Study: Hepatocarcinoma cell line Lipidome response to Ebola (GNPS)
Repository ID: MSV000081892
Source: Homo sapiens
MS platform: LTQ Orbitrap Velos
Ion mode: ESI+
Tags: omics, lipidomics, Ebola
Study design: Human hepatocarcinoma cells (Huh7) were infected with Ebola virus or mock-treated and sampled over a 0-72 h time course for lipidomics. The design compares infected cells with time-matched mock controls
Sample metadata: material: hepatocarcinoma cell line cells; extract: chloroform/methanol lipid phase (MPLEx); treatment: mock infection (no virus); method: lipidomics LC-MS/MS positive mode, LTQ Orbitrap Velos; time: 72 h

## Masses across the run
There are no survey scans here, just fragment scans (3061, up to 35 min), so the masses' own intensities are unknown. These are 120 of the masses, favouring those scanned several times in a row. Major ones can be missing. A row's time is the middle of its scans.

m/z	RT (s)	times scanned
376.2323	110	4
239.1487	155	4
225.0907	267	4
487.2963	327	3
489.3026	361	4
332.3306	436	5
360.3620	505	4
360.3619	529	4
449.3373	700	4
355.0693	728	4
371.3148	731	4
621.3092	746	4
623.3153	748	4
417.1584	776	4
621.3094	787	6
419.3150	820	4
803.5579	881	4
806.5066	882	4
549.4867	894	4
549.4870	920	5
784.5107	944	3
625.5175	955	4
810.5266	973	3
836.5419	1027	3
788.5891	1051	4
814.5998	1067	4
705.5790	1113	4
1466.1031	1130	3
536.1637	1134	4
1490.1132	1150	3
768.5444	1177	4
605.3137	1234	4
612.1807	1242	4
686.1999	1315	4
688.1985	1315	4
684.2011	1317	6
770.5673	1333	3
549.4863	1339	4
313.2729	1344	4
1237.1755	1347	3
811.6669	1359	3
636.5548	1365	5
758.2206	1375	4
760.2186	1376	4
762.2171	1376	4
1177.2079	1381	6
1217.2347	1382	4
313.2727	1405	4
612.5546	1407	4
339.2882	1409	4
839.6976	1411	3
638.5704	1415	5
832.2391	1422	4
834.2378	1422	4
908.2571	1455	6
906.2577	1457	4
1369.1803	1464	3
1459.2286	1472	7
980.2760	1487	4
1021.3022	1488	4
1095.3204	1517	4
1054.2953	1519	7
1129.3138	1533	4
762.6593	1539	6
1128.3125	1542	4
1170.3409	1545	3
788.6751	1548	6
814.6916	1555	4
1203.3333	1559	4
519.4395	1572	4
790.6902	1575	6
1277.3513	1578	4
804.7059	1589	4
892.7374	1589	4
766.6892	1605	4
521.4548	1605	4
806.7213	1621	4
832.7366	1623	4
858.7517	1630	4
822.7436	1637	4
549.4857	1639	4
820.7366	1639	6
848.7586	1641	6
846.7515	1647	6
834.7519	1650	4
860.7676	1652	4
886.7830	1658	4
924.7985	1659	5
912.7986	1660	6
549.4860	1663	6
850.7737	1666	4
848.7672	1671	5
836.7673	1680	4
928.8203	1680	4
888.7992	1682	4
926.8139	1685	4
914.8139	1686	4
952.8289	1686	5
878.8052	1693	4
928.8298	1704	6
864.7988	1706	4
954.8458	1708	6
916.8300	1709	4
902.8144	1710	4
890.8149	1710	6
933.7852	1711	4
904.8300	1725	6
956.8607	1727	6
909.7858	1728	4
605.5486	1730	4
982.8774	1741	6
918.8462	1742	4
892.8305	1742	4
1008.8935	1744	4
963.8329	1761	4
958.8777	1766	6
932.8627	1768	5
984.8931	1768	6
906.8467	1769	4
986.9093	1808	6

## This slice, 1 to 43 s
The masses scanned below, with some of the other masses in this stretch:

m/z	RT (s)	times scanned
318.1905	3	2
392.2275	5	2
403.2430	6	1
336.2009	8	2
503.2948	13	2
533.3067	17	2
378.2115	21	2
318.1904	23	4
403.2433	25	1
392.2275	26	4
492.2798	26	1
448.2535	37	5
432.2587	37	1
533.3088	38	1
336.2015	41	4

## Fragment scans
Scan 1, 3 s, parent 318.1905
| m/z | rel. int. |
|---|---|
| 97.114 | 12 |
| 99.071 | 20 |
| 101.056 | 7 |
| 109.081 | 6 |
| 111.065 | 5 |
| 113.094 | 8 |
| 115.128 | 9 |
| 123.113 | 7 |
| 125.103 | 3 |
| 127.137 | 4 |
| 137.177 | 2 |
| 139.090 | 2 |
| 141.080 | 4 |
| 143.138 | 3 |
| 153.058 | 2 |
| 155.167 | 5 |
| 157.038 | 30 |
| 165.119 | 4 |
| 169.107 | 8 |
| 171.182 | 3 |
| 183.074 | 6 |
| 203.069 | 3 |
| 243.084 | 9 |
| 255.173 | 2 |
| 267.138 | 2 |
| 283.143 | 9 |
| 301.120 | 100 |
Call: Best ion formula, uncertain: C15H28NO6+. A better scan would help confirm this. Some main peaks are unassigned, so the spectrum may be mixed.

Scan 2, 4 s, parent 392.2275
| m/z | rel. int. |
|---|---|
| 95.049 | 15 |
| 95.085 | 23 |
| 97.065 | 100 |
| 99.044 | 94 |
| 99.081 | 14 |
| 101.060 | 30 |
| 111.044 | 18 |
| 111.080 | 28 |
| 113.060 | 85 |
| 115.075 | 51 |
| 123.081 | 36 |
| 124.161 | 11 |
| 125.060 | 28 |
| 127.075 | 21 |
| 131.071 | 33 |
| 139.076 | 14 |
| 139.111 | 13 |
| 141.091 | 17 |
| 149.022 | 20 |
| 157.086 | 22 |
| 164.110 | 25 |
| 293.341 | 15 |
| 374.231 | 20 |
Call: Best ion formula, uncertain: C18H34NO8+. Estimated probability 0.64.
Annotated peaks: m/z 95.049 C6H7O+; m/z 95.085 C7H11+; m/z 97.065 C6H9O+; m/z 99.044 C5H7O2+; m/z 99.081 C6H11O+; m/z 101.060 C5H9O2+; m/z 111.044 C6H7O2+; m/z 111.080 C7H11O+; m/z 113.060 C6H9O2+; m/z 115.075 C6H11O2+; m/z 123.081 C8H11O+; m/z 125.060 C7H9O2+; m/z 127.075 C7H11O2+; m/z 131.071 C6H11O3+; m/z 139.076 C8H11O2+; m/z 139.111 C9H15O+; m/z 141.091 C8H13O2+; m/z 149.022 C8H5O3+; m/z 157.086 C8H13O3+

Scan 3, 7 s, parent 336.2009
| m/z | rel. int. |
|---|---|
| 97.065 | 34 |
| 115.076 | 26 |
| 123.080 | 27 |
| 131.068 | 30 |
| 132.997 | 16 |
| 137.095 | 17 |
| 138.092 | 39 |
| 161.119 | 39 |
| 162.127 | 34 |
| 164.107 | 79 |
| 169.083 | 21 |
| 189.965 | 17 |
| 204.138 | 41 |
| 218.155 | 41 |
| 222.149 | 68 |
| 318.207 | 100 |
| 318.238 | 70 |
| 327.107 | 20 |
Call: Best ion formula, uncertain: C15H30NO7+. This ion alone may not settle the call. Estimated probability 0.66.
Annotated peaks: m/z 97.065 C6H9O+; m/z 115.076 C6H11O2+; m/z 123.080 C8H11O+; m/z 138.092 C8H12NO+; m/z 161.119 C11H15N+•; m/z 162.127 C11H16N+; m/z 164.107 C10H14NO+; m/z 204.138 C13H18NO+; m/z 218.155 C14H20NO+; m/z 222.149 C13H20NO2+

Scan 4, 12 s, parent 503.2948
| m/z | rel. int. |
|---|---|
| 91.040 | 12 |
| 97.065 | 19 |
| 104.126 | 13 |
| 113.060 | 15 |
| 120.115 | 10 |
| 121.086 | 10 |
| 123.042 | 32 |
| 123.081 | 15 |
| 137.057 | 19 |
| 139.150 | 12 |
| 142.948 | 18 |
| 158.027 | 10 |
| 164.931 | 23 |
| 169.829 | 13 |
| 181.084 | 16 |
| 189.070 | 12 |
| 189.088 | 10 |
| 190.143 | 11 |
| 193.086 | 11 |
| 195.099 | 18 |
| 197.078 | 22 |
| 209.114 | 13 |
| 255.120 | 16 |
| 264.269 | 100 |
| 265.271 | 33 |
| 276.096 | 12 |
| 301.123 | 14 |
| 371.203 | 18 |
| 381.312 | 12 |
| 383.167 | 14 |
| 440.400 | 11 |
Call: Low-mass fragments fit 123.081 C8H11O+, 121.086 C5H13O3+, 113.060 C6H9O2+, 97.065 C6H9O+.

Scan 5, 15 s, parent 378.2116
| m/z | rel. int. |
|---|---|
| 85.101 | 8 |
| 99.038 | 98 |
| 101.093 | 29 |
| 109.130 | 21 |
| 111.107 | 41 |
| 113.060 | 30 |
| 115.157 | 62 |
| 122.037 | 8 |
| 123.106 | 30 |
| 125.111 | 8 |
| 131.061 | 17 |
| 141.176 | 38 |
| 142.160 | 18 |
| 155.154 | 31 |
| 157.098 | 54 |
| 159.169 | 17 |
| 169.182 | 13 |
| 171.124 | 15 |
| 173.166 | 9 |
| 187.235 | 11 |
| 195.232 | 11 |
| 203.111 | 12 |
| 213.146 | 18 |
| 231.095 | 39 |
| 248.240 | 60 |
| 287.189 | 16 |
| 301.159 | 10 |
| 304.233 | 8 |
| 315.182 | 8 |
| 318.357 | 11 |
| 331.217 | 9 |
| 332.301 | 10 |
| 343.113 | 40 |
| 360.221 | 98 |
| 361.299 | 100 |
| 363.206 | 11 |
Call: Low-mass fragments fit 171.124 C7H15N4O+, 155.154 C9H19N2+, 131.061 C8H7N2+, 113.060 C6H9O2+, 85.101 C6H13+.

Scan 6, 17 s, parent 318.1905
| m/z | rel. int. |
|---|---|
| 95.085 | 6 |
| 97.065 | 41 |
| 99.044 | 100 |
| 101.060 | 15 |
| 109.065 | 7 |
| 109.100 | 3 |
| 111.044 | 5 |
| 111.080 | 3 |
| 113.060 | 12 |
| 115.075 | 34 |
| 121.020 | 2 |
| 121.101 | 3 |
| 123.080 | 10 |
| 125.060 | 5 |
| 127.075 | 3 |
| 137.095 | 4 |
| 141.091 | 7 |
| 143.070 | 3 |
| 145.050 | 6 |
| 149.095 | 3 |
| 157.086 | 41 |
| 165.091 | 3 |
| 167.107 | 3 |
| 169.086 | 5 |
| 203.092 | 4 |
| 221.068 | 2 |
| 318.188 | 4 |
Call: Ion C15H28NO6+, likely [M+NH4]+ of C15H24O6; structure open. Estimated probability 0.88.
Annotated peaks: m/z 95.085 C7H11+; m/z 97.065 C6H9O+; m/z 99.044 C5H7O2+; m/z 101.060 C5H9O2+; m/z 109.065 C7H9O+; m/z 111.044 C6H7O2+; m/z 113.060 C6H9O2+; m/z 115.075 C6H11O2+; m/z 123.080 C8H11O+; m/z 125.060 C7H9O2+; m/z 141.091 C8H13O2+; m/z 145.050 C6H9O4+; m/z 157.086 C8H13O3+; m/z 169.086 C9H13O3+; m/z 318.188 C15H28NO6+ (precursor)
Ranked candidates for C15H24O6 [M+NH4]+: CC=COC1C(C2COC(C)(C)O2)OC2OC(C)(C)OC21 0.11; not listed 0.89

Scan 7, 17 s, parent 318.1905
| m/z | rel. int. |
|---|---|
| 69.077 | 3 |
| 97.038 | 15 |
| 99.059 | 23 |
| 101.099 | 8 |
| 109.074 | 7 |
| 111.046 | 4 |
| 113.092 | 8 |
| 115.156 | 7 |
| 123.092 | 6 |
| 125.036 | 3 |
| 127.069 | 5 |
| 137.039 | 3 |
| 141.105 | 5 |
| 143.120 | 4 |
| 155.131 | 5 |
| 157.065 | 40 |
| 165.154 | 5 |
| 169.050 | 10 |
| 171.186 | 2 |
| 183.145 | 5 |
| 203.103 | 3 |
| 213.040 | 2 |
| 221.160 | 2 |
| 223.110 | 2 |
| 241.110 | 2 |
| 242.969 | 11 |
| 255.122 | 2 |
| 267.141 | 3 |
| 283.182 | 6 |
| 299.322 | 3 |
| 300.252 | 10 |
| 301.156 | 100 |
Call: Composition C15H28NO6+; not identified further. A better scan would help confirm this. Some main peaks are unassigned, so the spectrum may be mixed.

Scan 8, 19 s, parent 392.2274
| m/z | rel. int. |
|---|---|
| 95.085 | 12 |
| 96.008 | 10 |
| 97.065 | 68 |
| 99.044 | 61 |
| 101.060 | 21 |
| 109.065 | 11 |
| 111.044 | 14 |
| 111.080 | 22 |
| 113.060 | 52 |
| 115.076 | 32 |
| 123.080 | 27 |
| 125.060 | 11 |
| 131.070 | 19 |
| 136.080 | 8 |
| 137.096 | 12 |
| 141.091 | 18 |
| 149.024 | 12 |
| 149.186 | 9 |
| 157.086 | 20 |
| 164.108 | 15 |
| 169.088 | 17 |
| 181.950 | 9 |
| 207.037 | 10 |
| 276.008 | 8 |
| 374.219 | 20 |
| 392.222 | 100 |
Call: Tentative formulas, best first: C18H34NO8+, score 0.81; C19H38NO3S2+, score 0.14. Under C18H34NO8+: assigned product ions: 157.086 C8H13O3+, 149.024 C8H5O3+, 141.091 C8H13O2+, 137.096 C9H13O+, 131.070 C6H11O3+, 125.060 C7H9O2+, 123.080 C8H11O+, 115.076 C6H11O2+, 113.060 C6H9O2+, 111.080 C7H11O+, 111.044 C6H7O2+, 109.065 C7H9O+, 101.060 C5H9O2+, 99.044 C5H7O2+, 97.065 C6H9O+, 96.008 C4H2NO2+, 95.085 C7H11+. Losses from the precursor: H2O to 374.219.

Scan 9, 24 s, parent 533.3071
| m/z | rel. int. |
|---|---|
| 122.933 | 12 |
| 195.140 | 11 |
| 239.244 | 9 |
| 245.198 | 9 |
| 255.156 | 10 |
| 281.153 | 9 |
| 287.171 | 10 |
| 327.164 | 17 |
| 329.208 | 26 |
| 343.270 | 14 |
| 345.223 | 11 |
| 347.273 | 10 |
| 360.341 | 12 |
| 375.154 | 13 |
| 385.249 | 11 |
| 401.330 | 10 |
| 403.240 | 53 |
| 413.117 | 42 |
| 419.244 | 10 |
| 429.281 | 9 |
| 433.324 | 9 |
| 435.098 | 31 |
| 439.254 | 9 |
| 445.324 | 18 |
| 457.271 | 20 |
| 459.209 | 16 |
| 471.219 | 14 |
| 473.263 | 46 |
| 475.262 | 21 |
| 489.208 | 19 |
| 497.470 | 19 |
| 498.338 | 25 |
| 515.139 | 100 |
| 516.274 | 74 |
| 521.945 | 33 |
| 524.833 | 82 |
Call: Best ion formula, uncertain: C28H46NaO8+. A better scan would help confirm this. Some main peaks are unassigned, so the spectrum may be mixed.

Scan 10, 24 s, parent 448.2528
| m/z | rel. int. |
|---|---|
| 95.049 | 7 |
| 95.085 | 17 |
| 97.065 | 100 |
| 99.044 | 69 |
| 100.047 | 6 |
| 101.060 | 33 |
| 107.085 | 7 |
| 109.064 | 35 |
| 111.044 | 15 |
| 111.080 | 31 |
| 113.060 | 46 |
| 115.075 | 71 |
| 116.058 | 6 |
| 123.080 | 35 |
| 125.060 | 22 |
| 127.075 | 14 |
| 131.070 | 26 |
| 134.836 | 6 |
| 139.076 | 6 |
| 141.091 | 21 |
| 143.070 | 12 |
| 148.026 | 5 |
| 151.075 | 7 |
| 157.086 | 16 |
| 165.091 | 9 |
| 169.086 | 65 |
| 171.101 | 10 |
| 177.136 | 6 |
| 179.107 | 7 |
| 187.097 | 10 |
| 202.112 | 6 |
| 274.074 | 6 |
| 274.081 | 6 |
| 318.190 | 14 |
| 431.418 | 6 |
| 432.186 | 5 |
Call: Best ion formula, uncertain: C21H38NO9+. Estimated probability 0.59.
Annotated peaks: m/z 95.049 C6H7O+; m/z 95.085 C7H11+; m/z 97.065 C6H9O+; m/z 99.044 C5H7O2+; m/z 101.060 C5H9O2+; m/z 107.085 C8H11+; m/z 109.064 C7H9O+; m/z 111.044 C6H7O2+; m/z 111.080 C7H11O+; m/z 113.060 C6H9O2+; m/z 115.075 C6H11O2+; m/z 123.080 C8H11O+; m/z 125.060 C7H9O2+; m/z 127.075 C7H11O2+; m/z 131.070 C6H11O3+; m/z 139.076 C8H11O2+; m/z 141.091 C8H13O2+; m/z 143.070 C7H11O3+; m/z 151.075 C9H11O2+; m/z 157.086 C8H13O3+; m/z 165.091 C10H13O2+; m/z 169.086 C9H13O3+; m/z 171.101 C9H15O3+; m/z 179.107 C11H15O2+; m/z 187.097 C9H15O4+; m/z 318.190 C15H28NO6+

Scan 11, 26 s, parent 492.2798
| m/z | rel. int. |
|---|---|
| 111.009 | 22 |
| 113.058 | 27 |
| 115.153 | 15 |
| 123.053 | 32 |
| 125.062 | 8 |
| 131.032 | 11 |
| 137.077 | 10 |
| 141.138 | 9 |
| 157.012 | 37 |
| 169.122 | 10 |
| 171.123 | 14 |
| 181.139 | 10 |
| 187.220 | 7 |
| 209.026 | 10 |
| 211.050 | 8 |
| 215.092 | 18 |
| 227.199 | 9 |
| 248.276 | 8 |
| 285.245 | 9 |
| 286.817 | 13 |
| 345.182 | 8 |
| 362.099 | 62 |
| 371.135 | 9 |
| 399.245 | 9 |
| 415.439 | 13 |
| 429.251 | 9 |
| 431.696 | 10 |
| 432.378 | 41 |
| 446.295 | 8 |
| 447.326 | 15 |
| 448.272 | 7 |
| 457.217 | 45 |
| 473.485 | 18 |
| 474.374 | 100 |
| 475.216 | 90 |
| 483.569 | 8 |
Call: Low-mass fragments fit 169.122 C10H17O2+, 141.138 C8H17N2+.

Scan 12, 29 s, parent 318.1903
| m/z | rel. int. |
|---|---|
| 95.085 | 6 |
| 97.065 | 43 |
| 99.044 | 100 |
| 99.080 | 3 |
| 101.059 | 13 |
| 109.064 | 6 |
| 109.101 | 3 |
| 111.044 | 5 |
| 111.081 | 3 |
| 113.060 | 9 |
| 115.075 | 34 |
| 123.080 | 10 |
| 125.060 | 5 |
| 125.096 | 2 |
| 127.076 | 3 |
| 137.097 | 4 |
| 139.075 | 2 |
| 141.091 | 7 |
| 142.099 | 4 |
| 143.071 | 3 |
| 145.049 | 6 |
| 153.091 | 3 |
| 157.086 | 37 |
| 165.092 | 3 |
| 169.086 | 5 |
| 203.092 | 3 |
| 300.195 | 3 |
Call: Ion C15H28NO6+, likely [M+NH4]+ of C15H24O6; structure open. Estimated probability 0.87.
Annotated peaks: m/z 95.085 C7H11+; m/z 97.065 C6H9O+; m/z 99.044 C5H7O2+; m/z 101.059 C5H9O2+; m/z 109.064 C7H9O+; m/z 111.044 C6H7O2+; m/z 113.060 C6H9O2+; m/z 115.075 C6H11O2+; m/z 123.080 C8H11O+; m/z 125.060 C7H9O2+; m/z 137.097 C9H13O+; m/z 141.091 C8H13O2+; m/z 145.049 C6H9O4+; m/z 157.086 C8H13O3+; m/z 169.086 C9H13O3+
Ranked candidates for C15H24O6 [M+NH4]+: CC=COC1C(C2COC(C)(C)O2)OC2OC(C)(C)OC21 0.11; not listed 0.89

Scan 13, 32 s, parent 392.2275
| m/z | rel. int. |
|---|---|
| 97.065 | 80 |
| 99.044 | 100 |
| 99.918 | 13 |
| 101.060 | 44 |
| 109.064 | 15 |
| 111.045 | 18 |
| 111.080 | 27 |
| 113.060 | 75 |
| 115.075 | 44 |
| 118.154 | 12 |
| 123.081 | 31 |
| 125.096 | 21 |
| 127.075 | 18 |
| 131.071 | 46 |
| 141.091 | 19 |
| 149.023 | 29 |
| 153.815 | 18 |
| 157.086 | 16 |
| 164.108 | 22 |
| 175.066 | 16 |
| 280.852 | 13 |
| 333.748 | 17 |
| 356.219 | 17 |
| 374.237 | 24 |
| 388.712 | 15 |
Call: Best ion formula, uncertain: C18H34NO8+. Estimated probability 0.64.
Annotated peaks: m/z 97.065 C6H9O+; m/z 99.044 C5H7O2+; m/z 101.060 C5H9O2+; m/z 109.064 C7H9O+; m/z 111.045 C6H7O2+; m/z 111.080 C7H11O+; m/z 113.060 C6H9O2+; m/z 115.075 C6H11O2+; m/z 123.081 C8H11O+; m/z 125.096 C8H13O+; m/z 127.075 C7H11O2+; m/z 131.071 C6H11O3+; m/z 141.091 C8H13O2+; m/z 149.023 C8H5O3+; m/z 157.086 C8H13O3+

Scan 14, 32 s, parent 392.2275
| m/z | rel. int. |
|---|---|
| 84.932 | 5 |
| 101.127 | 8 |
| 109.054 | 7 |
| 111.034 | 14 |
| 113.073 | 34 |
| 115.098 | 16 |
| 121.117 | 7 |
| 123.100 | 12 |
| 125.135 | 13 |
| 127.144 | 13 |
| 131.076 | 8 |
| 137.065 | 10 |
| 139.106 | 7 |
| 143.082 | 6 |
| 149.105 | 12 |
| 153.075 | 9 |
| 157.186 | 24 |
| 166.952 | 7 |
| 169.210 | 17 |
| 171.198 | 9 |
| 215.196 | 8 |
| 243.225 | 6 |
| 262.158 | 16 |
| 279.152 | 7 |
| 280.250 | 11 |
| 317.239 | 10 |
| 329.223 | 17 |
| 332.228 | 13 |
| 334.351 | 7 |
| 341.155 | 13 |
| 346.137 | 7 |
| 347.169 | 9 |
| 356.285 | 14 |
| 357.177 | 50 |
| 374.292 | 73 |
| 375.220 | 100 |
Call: Low-mass fragments fit 143.082 C6H11N2O2+, 115.098 C4H11N4+.

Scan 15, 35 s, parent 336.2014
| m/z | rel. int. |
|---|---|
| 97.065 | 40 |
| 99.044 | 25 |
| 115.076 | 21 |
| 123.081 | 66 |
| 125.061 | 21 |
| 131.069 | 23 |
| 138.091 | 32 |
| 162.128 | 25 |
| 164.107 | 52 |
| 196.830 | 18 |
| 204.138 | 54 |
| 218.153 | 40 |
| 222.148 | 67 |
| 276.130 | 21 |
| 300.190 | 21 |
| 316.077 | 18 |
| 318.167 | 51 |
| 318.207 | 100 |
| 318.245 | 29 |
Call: Best ion formula, uncertain: C15H30NO7+. This ion alone may not settle the call. Estimated probability 0.66.
Annotated peaks: m/z 97.065 C6H9O+; m/z 99.044 C5H7O2+; m/z 115.076 C6H11O2+; m/z 123.081 C8H11O+; m/z 138.091 C8H12NO+; m/z 162.128 C11H16N+; m/z 164.107 C10H14NO+; m/z 204.138 C13H18NO+; m/z 218.153 C14H20NO+; m/z 222.148 C13H20NO2+

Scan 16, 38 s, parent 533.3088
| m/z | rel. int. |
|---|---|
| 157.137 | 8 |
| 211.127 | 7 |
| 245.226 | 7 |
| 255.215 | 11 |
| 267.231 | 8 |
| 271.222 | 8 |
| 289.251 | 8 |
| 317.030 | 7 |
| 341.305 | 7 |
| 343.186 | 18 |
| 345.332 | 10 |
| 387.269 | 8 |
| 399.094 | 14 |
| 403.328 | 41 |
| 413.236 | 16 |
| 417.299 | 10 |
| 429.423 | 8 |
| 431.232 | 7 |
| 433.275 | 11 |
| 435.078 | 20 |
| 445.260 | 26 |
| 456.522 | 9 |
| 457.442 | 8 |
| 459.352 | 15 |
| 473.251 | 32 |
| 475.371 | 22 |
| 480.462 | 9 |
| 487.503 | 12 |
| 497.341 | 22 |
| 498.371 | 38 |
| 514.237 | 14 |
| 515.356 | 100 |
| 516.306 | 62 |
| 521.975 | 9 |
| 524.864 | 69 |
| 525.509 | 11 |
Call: Best ion formula, uncertain: C30H45O8+. A better scan would help confirm this. Some main peaks are unassigned, so the spectrum may be mixed.

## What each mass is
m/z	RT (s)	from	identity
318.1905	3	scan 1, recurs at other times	tentatively C15H28NO6+ (the spectrum may be mixed) (perhaps background, or a peak's tail)
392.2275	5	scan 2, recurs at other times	tentatively C18H34NO8+ (perhaps background, or a peak's tail)
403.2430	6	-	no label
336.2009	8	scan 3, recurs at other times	tentatively C15H30NO7+ (perhaps background, or a peak's tail)
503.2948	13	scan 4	no label
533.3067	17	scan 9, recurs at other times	tentatively C28H46NaO8+ (the spectrum may be mixed) (perhaps background, or a peak's tail)
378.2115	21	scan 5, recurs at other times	no label (perhaps background, or a peak's tail)
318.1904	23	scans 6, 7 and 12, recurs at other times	probably C15H24O6 [M+NH4]+ (perhaps background, or a peak's tail)
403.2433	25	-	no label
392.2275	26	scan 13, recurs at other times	tentatively C18H34NO8+ (perhaps background, or a peak's tail)
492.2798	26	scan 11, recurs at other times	no label (perhaps background, or a peak's tail)
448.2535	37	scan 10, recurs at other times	tentatively C21H38NO9+ (perhaps background, or a peak's tail)
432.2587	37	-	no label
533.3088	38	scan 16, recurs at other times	tentatively C30H45O8+ (the spectrum may be mixed) (perhaps background, or a peak's tail)
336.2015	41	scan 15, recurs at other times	tentatively C15H30NO7+ (perhaps background, or a peak's tail)